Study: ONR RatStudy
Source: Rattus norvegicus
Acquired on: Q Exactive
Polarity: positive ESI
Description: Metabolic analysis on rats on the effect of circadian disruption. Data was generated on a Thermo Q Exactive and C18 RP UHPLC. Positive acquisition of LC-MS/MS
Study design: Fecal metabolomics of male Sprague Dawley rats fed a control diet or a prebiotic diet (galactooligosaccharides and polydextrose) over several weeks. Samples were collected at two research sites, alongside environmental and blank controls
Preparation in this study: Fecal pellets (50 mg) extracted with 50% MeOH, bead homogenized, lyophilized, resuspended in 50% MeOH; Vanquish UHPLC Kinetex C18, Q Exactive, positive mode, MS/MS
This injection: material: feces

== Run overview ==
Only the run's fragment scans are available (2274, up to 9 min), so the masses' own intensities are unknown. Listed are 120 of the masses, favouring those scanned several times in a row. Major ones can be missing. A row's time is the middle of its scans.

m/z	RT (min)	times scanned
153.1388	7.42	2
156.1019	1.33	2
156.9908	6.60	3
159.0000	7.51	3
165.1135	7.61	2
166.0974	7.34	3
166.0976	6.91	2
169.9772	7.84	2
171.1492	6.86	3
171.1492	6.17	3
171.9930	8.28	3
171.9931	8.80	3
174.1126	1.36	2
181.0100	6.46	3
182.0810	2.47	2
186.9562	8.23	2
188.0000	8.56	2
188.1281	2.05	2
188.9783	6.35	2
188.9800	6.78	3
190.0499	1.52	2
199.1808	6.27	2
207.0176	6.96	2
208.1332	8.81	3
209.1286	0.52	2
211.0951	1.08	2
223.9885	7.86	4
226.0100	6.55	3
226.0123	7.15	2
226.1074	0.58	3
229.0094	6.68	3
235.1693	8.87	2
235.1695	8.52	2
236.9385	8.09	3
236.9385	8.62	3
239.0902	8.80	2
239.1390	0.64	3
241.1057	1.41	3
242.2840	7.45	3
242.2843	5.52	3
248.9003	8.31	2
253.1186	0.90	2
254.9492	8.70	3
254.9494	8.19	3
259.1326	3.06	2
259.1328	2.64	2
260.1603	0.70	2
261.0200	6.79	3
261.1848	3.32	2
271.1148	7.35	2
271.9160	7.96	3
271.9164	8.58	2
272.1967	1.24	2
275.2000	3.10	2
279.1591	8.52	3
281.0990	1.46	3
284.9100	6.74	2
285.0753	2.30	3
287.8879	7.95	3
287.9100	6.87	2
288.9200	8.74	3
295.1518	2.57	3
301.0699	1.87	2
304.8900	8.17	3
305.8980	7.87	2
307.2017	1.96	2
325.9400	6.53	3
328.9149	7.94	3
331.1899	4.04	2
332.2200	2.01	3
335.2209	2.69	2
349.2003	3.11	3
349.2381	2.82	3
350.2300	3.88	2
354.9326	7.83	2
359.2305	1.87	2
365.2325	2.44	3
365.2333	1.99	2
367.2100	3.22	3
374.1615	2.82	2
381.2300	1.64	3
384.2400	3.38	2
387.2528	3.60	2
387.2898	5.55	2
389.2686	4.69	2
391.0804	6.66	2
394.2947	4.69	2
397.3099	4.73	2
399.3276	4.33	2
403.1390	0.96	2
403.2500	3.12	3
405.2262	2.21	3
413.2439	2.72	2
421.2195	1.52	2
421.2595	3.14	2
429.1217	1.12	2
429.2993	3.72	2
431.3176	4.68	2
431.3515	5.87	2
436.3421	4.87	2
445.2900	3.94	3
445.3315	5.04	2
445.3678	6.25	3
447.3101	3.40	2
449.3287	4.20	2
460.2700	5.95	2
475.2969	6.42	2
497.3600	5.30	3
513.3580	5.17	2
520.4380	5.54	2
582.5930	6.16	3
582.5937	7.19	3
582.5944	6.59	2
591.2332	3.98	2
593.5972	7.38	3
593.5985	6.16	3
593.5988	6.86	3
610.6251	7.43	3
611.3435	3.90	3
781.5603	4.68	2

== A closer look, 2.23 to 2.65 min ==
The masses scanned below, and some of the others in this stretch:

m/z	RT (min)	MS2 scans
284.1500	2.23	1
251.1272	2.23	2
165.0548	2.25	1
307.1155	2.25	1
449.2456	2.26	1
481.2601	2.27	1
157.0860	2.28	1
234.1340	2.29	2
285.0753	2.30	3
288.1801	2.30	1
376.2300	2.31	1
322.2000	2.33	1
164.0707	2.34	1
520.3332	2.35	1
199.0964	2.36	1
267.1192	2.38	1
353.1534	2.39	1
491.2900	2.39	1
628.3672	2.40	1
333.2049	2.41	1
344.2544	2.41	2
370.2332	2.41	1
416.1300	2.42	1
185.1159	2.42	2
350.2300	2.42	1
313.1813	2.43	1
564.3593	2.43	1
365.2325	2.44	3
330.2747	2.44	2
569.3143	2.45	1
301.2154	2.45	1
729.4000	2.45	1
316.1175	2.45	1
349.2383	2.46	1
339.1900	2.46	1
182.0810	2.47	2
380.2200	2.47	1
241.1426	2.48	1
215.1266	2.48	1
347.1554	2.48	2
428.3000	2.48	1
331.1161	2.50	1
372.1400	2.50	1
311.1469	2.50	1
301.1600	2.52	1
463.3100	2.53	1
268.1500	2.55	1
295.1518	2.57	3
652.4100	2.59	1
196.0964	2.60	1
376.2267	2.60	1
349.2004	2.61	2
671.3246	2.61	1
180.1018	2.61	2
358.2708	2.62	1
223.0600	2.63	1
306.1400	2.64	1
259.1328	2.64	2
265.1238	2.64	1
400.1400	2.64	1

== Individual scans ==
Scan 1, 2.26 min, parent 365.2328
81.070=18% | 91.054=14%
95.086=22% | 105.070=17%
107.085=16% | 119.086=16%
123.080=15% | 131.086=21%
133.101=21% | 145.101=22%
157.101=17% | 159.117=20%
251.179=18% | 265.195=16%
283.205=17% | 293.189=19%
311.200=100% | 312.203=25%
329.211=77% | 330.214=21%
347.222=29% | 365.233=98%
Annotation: Losses from the precursor: H2O to 347.222, 2 H2O to 329.211, 3 H2O to 311.200. Low-mass fragments fit 159.117 C12H15+, 157.101 C12H13+, 145.101 C11H13+, 131.086 C10H11+, 119.086 C9H11+, 107.085 C8H11+, 105.070 C8H9+, 95.086 C7H11+, 91.054 C7H7+, 81.070 C6H9+.

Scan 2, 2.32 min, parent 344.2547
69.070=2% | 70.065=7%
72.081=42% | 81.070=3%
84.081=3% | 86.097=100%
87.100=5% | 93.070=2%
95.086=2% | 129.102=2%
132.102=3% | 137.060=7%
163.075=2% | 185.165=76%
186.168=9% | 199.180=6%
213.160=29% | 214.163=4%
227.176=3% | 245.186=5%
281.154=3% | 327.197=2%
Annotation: C17H34N3O4+; most likely C17H33N3O4 as [M+H]+. No structure assigned. Class: Polypeptides.
Structure candidates for C17H33N3O4 [M+H]+, most likely first:
- 0.06 Val-Ile-Ile, CCC(C)C(NC(=O)C(NC(=O)C(N)C(C)C)C(C)CC)C(=O)O
- 0.04 Val-Ile-Leu, CCC(C)C(NC(=O)C(N)C(C)C)C(=O)NC(CC(C)C)C(=O)O
- 0.03 Val-Leu-Ile, CCC(C)C(NC(=O)C(CC(C)C)NC(=O)C(N)C(C)C)C(=O)O
- 0.87 not listed
Peaks:
- 70.065: C4H8N+
- 72.081: C4H10N+
- 86.097: C5H12N+
- 137.060: C8H9O2+
- 185.165: C10H21N2O+ (C7H13NO3 lost)
- 199.180: C11H23N2O+ (C6H11NO3 lost)
- 213.160: C11H21N2O2+ (C6H13NO2 lost)
- 245.186: C12H25N2O3+ (C5H9NO lost)

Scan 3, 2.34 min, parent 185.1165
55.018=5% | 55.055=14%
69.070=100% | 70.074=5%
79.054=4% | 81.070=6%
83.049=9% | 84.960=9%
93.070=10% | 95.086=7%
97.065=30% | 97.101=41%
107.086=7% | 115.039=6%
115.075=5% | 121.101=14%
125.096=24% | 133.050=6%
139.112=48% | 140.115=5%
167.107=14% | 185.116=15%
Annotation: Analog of Allyl hexanoate (C=CCOC(=O)CCCCC); mass difference +27.9949, +CO. Likely C10H16O3, observed as [M+H]+. Treat the relationship as a lead only.
Peaks:
- 55.018: C3H3O+ (C7H14O2 lost)
- 55.055: C4H7+ (C6H10O3 lost)
- 69.070: C5H9+ (C5H8O3 lost)
- 79.054: C6H7+ (C4H10O3 lost)
- 81.070: C6H9+ (C4H8O3 lost)
- 83.049: C5H7O+ (C5H10O2 lost)
- 93.070: C7H9+ (C3H8O3 lost)
- 95.086: C7H11+ (C3H6O3 lost)
- 97.065: C6H9O+ (C4H8O2 lost)
- 97.101: C7H13+ (C3H4O3 lost)
- 115.039: C5H7O3+ (C5H10 lost)
- 115.075: C6H11O2+ (C4H6O lost)
- 125.096: C8H13O+ (C2H4O2 lost)
- 139.112: C9H15O+ (CH2O2 lost)
- 167.107: C10H15O2+ (H2O lost)
- 185.116: precursor

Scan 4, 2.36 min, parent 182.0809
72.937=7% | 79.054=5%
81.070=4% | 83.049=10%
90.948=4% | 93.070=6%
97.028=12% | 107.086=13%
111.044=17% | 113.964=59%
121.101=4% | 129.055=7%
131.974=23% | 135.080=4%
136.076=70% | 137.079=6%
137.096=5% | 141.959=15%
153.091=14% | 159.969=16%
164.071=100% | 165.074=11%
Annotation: C9H12NO3+; most likely C9H11NO3 as [M+H]+. No structure assigned.
Peaks:
- 79.054: C6H7+ (C3H5NO3 lost)
- 83.049: C5H7O+ (C4H5NO2 lost)
- 93.070: C7H9+ (C2H3NO3 lost)
- 97.028: C5H5O2+ (C4H7NO lost)
- 107.086: C8H11+ (CHNO3 lost)
- 111.044: C6H7O2+ (C3H5NO lost)
- 129.055: C6H9O3+ (C3H3N lost)
- 136.076: C8H10NO+ (CH2O2 lost)
- 164.071: C9H10NO2+ (H2O lost)

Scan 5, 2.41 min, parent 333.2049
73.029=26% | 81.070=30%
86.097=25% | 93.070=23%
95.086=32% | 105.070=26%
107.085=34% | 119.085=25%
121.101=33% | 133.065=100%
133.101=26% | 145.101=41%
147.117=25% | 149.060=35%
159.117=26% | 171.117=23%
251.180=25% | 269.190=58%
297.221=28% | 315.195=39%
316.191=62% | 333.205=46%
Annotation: Losses from the precursor: H2O to 315.195, CH2O2 + H2O to 269.190. Low-mass fragments fit 171.117 C13H15+, 159.117 C12H15+, 147.117 C11H15+, 145.101 C11H13+, 119.085 C9H11+, 107.085 C8H11+, 105.070 C8H9+, 95.086 C7H11+, 93.070 C7H9+, 86.097 C5H12N+, 81.070 C6H9+, 73.029 C3H5O2+. Commonly read as 86.097 (leucine or isoleucine immonium), though other structures fit.

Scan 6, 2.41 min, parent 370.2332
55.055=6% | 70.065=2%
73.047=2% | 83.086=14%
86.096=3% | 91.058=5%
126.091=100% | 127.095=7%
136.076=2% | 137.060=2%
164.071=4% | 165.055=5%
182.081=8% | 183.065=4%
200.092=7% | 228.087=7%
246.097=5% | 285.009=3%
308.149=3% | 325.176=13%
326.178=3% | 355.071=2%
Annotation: Losses from the precursor: C2H7N to 325.176. Low-mass fragments fit 83.086 C6H11+, 55.055 C4H7+. Tentative formulas, best first: C18H32N3O5+, score 0.22.

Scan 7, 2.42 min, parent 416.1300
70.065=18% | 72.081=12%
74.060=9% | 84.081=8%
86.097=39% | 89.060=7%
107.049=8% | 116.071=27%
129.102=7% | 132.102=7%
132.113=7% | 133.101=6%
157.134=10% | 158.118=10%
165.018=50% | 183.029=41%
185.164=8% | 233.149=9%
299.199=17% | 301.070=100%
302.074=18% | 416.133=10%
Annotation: Low-mass fragments fit 132.113 C5H14N3O+, 116.071 C5H10NO2+, 89.060 C4H9O2+, 86.097 C5H12N+, 84.081 C5H10N+, 74.060 C3H8NO+, 72.081 C4H10N+, 70.065 C4H8N+. Commonly read as 86.097 (leucine or isoleucine immonium), 70.065 (proline immonium), though other structures fit. Tentative formulas, best first: C16H22N3O10+, score 0.43.

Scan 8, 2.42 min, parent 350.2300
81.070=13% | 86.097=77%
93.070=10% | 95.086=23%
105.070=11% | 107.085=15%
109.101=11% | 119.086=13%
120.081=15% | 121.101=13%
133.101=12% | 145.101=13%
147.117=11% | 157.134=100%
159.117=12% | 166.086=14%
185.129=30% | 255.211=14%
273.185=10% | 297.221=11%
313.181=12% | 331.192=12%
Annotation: Low-mass fragments fit 147.117 C11H15+, 145.101 C11H13+, 120.081 C8H10N+, 119.086 C9H11+, 109.101 C8H13+, 107.085 C8H11+, 105.070 C8H9+, 95.086 C7H11+, 93.070 C7H9+, 86.097 C5H12N+, 81.070 C6H9+. Commonly read as 120.081 (phenylalanine immonium), 86.097 (leucine or isoleucine immonium), though other structures fit.

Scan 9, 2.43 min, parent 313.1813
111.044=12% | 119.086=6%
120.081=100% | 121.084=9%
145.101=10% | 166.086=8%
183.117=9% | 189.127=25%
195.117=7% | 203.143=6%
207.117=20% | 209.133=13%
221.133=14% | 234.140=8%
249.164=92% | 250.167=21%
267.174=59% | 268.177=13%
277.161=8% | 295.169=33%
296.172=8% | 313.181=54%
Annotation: Low-mass fragments fit 145.101 C11H13+, 119.086 C9H11+.

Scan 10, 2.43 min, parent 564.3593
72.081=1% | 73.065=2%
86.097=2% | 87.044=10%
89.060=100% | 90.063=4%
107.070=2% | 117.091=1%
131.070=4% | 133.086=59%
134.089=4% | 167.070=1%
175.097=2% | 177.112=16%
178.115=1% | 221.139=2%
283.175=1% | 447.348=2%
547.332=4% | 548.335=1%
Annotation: dodecaethylene glycol, C24H50O13, [M+NH4]+, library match (level 2). SMILES OCCOCCOCCOCCOCCOCCOCCOCCOCCOCCOCCOCCO No standard was run, so an isomer is possible. (Organic oxygen compounds / Organooxygen compounds).
Peaks:
- 73.065: C4H9O+
- 87.044: C4H7O2+
- 89.060: C4H9O2+
- 117.091: C6H13O2+
- 131.070: C6H11O3+
- 175.097: C8H15O4+
- 177.112: C8H17O4+
- 221.139: C10H21O5+
- 547.332: C24H51O13+ (NH3 lost)

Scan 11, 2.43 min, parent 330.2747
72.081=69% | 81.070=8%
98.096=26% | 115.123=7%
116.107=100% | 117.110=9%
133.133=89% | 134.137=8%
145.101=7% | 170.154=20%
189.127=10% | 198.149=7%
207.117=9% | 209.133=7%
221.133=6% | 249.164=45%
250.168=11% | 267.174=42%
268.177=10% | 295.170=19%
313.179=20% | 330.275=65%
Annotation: C17H36N3O3+; most likely C17H35N3O3 as [M+H]+. No structure assigned.
Peaks:
- 72.081: C4H10N+
- 81.070: C6H9+
- 98.096: C6H12N+
- 115.123: C6H15N2+
- 116.107: C6H14NO+
- 133.133: C6H17N2O+ (C11H19NO2 lost)
- 145.101: C11H13+
- 170.154: C10H20NO+ (C7H16N2O2 lost)
- 198.149: C11H20NO2+ (C6H16N2O lost)
- 330.275: precursor

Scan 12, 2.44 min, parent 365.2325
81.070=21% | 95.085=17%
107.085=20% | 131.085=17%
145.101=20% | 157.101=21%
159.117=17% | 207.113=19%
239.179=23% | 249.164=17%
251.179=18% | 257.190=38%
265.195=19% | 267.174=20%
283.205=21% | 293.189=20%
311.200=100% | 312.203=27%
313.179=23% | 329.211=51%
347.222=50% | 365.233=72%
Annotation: Ion formula C21H33O5+; adduct and structure open.
Peaks:
- 81.070: C6H9+
- 95.085: C7H11+
- 107.085: C8H11+
- 131.085: C10H11+
- 145.101: C11H13+
- 157.101: C12H13+
- 159.117: C12H15+
- 239.179: C18H23+
- 249.164: C19H21+
- 251.179: C19H23+
- 257.190: C18H25O+ (C3H8O4 lost)
- 265.195: C20H25+
- 267.174: C19H23O+
- 283.205: C20H27O+
- 293.189: C21H25O+
- 311.200: C21H27O2+ (3 H2O lost)
- 313.179: C20H25O3+
- 329.211: C21H29O3+ (2 H2O lost)
- 347.222: C21H31O4+ (H2O lost)
- 365.233: precursor

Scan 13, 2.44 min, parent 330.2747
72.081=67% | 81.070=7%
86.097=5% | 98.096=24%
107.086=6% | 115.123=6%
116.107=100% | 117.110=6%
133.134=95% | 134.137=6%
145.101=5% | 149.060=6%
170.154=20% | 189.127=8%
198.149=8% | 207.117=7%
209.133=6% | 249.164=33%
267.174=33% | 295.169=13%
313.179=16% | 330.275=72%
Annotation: C17H36N3O3+; most likely C17H35N3O3 as [M+H]+. No structure assigned.
Peaks:
- 72.081: C4H10N+
- 81.070: C6H9+
- 86.097: C5H12N+
- 98.096: C6H12N+
- 107.086: C8H11+
- 115.123: C6H15N2+
- 116.107: C6H14NO+
- 133.134: C6H17N2O+ (C11H19NO2 lost)
- 145.101: C11H13+
- 149.060: C9H9O2+
- 170.154: C10H20NO+ (C7H16N2O2 lost)
- 198.149: C11H20NO2+ (C6H16N2O lost)
- 330.275: precursor

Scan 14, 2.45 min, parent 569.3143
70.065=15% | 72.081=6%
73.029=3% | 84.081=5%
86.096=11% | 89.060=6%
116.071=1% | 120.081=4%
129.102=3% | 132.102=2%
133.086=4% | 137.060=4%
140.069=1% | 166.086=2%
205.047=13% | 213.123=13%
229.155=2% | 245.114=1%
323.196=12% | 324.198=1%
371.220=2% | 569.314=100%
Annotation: Comes out with scan 10, and the two masses fit one molecule, C24H50O13, as [M+NH4]+ there and [M+Na]+ here. From this scan alone: Low-mass fragments fit 120.081 C8H10N+, 116.071 C5H10NO2+, 89.060 C4H9O2+, 86.096 C5H12N+, 84.081 C5H10N+, 73.029 C3H5O2+, 72.081 C4H10N+, 70.065 C4H8N+. Commonly read as 120.081 (phenylalanine immonium), 89.060 (polyethylene glycol unit), 86.096 (leucine or isoleucine immonium), though other structures fit.

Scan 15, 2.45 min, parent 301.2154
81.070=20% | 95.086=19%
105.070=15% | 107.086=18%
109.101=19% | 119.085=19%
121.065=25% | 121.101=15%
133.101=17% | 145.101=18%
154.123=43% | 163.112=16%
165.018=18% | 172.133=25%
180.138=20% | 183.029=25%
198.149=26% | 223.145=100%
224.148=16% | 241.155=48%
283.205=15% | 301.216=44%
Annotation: Losses from the precursor: H2O to 283.205. Low-mass fragments fit 145.101 C11H13+, 119.085 C9H11+, 109.101 C8H13+, 107.086 C8H11+, 105.070 C8H9+, 95.086 C7H11+, 81.070 C6H9+.

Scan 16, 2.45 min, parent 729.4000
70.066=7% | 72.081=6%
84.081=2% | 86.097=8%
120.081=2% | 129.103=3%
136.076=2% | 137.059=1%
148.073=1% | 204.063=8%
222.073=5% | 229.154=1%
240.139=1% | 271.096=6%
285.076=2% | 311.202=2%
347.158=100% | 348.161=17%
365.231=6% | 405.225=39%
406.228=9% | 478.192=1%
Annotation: Low-mass fragments fit 86.097 C5H12N+, 72.081 C4H10N+, 70.066 C4H8N+.

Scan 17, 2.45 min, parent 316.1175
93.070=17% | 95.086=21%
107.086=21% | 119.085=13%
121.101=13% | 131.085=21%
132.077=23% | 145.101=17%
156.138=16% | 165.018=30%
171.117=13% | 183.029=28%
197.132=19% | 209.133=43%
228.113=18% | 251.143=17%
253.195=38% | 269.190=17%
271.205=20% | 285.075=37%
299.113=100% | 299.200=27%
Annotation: Losses from the precursor: CH5N to 285.075. Low-mass fragments fit 171.117 C13H15+, 145.101 C11H13+, 131.085 C10H11+, 119.085 C9H11+, 107.086 C8H11+, 95.086 C7H11+, 93.070 C7H9+.

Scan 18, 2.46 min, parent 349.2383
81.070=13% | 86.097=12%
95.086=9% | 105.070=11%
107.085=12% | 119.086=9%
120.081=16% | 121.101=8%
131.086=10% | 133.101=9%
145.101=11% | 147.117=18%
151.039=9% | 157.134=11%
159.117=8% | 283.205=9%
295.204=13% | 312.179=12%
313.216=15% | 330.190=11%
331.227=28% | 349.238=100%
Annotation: Losses from the precursor: H2O to 331.227, 2 H2O to 313.216. Low-mass fragments fit 159.117 C12H15+, 147.117 C11H15+, 145.101 C11H13+, 131.086 C10H11+, 120.081 C8H10N+, 119.086 C9H11+, 107.085 C8H11+, 105.070 C8H9+, 95.086 C7H11+, 86.097 C5H12N+, 81.070 C6H9+. Commonly read as 120.081 (phenylalanine immonium), 86.097 (leucine or isoleucine immonium), though other structures fit.

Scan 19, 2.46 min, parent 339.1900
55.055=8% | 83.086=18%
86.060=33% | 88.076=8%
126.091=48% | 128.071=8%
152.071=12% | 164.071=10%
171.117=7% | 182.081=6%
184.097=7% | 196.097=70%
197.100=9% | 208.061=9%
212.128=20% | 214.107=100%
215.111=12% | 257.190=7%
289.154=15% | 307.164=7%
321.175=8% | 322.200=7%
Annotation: Low-mass fragments fit 171.117 C13H15+, 88.076 C4H10NO+, 86.060 C4H8NO+, 83.086 C6H11+, 55.055 C4H7+. Tentative formulas, best first: C17H27N2O5+, score 0.10.

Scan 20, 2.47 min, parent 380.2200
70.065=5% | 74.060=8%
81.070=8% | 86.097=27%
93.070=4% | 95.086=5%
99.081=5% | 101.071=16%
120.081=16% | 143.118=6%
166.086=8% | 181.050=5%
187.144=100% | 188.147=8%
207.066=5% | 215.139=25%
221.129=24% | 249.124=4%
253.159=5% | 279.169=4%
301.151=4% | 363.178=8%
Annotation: [M+H]+ of C19H29N3O5; a weak lead is Thr-Ile-Phe, CCC(C)C(NC(=O)C(N)C(C)O)C(=O)NC(Cc1ccccc1)C(=O)O or something close to it. Class: Polypeptides.
Structure candidates for C19H29N3O5 [M+H]+, most likely first:
- 0.44 Thr-Ile-Phe, CCC(C)C(NC(=O)C(N)C(C)O)C(=O)NC(Cc1ccccc1)C(=O)O
- 0.07 Thr-Leu-Phe, CC(C)CC(NC(=O)C(N)C(C)O)C(=O)NC(Cc1ccccc1)C(=O)O
- 0.49 not listed
Peaks:
- 70.065: C4H8N+
- 74.060: C3H8NO+
- 81.070: C6H9+
- 86.097: C5H12N+
- 93.070: C7H9+
- 95.086: C7H11+
- 99.081: C6H11O+
- 101.071: C4H9N2O+
- 120.081: C8H10N+
- 143.118: C7H15N2O+
- 166.086: C9H12NO2+
- 181.050: C9H9O4+ (C10H21N3O lost)
- 187.144: C9H19N2O2+ (C10H11NO3 lost)
- 207.066: C11H11O4+ (C8H19N3O lost)
- 215.139: C10H19N2O3+ (C9H11NO2 lost)
- 221.129: C12H17N2O2+ (C7H13NO3 lost)
- 249.124: C13H17N2O3+ (C6H13NO2 lost)
- 253.159: C18H21O+
- 279.169: C15H23N2O3+ (C4H7NO2 lost)

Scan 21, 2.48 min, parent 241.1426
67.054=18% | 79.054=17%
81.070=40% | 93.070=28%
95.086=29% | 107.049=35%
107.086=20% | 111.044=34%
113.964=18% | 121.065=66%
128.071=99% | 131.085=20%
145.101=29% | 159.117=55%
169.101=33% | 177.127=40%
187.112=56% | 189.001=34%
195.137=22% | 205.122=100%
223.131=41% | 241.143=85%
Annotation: Losses from the precursor: H2O to 223.131, 2 H2O to 205.122, 3 H2O to 187.112, CH2O2 + H2O to 177.127. Low-mass fragments fit 107.086 C8H11+, 95.086 C7H11+, 93.070 C7H9+, 81.070 C6H9+, 79.054 C6H7+, 67.054 C5H7+.

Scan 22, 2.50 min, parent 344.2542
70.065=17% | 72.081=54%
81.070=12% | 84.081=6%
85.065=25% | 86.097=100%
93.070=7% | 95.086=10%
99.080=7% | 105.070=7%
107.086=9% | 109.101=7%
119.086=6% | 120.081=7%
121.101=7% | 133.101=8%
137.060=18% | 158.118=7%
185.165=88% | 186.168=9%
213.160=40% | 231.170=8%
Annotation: C17H34N3O4+; most likely C17H33N3O4 as [M+H]+. No structure assigned. Class: Polypeptides.
Structure candidates for C17H33N3O4 [M+H]+, most likely first:
- 0.06 Val-Ile-Ile, CCC(C)C(NC(=O)C(NC(=O)C(N)C(C)C)C(C)CC)C(=O)O
- 0.04 Val-Ile-Leu, CCC(C)C(NC(=O)C(N)C(C)C)C(=O)NC(CC(C)C)C(=O)O
- 0.03 Val-Leu-Ile, CCC(C)C(NC(=O)C(CC(C)C)NC(=O)C(N)C(C)C)C(=O)O
- 0.87 not listed
Peaks:
- 70.065: C4H8N+
- 72.081: C4H10N+
- 81.070: C6H9+
- 84.081: C5H10N+
- 85.065: C5H9O+
- 86.097: C5H12N+
- 93.070: C7H9+
- 95.086: C7H11+
- 99.080: C6H11O+
- 105.070: C8H9+
- 107.086: C8H11+
- 109.101: C8H13+
- 119.086: C9H11+
- 120.081: C8H10N+
- 137.060: C8H9O2+
- 158.118: C8H16NO2+ (C9H18N2O2 lost)
- 185.165: C10H21N2O+ (C7H13NO3 lost)
- 213.160: C11H21N2O2+ (C6H13NO2 lost)
- 231.170: C11H23N2O3+ (C6H11NO lost)

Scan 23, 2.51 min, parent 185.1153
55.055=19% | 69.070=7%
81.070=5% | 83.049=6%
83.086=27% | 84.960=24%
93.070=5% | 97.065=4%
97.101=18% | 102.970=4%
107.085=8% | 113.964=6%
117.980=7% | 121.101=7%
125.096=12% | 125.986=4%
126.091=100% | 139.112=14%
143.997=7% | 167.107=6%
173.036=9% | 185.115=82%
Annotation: Low-mass fragments fit 107.085 C8H11+, 93.070 C7H9+.

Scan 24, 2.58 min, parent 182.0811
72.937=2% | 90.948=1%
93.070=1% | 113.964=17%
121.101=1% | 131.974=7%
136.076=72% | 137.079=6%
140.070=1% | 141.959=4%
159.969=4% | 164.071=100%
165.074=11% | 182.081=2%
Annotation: C9H12NO3+; most likely C9H11NO3 as [M+H]+. No structure assigned.
Peaks:
- 136.076: C8H10NO+ (CH2O2 lost)
- 164.071: C9H10NO2+ (H2O lost)
- 182.081: precursor

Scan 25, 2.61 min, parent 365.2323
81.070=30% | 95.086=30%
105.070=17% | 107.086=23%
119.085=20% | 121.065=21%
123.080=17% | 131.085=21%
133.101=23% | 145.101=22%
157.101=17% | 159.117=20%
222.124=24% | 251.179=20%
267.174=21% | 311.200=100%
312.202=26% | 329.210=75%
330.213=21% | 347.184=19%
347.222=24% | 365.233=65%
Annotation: Losses from the precursor: H2O to 347.222, 2 H2O to 329.210, 3 H2O to 311.200. Low-mass fragments fit 159.117 C12H15+, 157.101 C12H13+, 145.101 C11H13+, 131.085 C10H11+, 119.085 C9H11+, 107.086 C8H11+, 105.070 C8H9+, 95.086 C7H11+, 81.070 C6H9+.

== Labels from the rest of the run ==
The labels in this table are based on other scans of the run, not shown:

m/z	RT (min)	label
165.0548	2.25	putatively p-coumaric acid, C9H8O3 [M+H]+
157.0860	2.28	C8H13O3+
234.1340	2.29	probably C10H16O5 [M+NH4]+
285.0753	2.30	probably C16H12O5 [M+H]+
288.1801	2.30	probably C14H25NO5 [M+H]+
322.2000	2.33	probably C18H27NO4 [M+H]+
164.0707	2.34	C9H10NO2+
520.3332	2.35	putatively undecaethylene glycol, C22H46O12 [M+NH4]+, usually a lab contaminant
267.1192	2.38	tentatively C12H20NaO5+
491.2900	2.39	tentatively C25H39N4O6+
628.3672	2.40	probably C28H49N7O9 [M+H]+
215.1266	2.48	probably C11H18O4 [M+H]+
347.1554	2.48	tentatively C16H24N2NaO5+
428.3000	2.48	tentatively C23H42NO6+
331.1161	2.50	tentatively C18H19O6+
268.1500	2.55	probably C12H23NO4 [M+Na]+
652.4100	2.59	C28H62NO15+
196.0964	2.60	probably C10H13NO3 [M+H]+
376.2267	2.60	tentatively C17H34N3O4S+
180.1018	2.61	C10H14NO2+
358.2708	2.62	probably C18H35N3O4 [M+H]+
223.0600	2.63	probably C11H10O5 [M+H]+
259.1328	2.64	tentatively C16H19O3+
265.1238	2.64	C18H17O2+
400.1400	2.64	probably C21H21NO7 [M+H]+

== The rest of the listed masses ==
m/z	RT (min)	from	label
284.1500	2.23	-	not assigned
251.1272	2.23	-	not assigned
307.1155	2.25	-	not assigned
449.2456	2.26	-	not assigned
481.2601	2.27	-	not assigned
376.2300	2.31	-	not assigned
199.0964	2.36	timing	probably [M+H-H2O]+ of the molecule that gives 234.1340 (C10H16O5)
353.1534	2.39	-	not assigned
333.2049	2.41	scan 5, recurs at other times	not assigned (perhaps background, or a peak's tail)
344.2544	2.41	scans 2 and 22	probably C17H33N3O4 [M+H]+
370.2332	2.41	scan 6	not assigned
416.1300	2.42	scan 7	not assigned
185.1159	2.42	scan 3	probably C10H16O3 [M+H]+
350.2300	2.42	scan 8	not assigned
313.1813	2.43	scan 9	not assigned
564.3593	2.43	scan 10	putatively dodecaethylene glycol, C24H50O13 [M+NH4]+, usually a lab contaminant
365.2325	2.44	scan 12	C21H33O5+
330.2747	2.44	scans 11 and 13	probably C17H35N3O3 [M+H]+
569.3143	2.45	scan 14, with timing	probably [M+Na]+ of the molecule that gives 564.3593 (putatively dodecaethylene glycol), usually a lab contaminant
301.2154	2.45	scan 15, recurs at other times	not assigned (perhaps background, or a peak's tail)
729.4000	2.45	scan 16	not assigned
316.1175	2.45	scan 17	not assigned
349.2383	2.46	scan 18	not assigned
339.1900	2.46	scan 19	not assigned
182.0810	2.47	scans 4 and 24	probably C9H11NO3 [M+H]+
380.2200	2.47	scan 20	tentatively Thr-Ile-Phe or an isomer, C19H29N3O5 [M+H]+
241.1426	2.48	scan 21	not assigned
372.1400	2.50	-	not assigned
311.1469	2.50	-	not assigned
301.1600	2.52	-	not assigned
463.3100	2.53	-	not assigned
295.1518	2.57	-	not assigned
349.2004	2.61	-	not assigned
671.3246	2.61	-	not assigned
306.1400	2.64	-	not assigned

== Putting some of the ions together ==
- At 2.29 min, 2 masses probably come from one molecule, C10H16O5: 234.1340 [M+NH4]+ and 199.0964 [M+H-H2O]+.
- At 2.43 min, 2 masses probably come from one molecule, putatively dodecaethylene glycol (C24H50O13), usually a lab contaminant: 564.3593 [M+NH4]+ and 569.3143 [M+Na]+.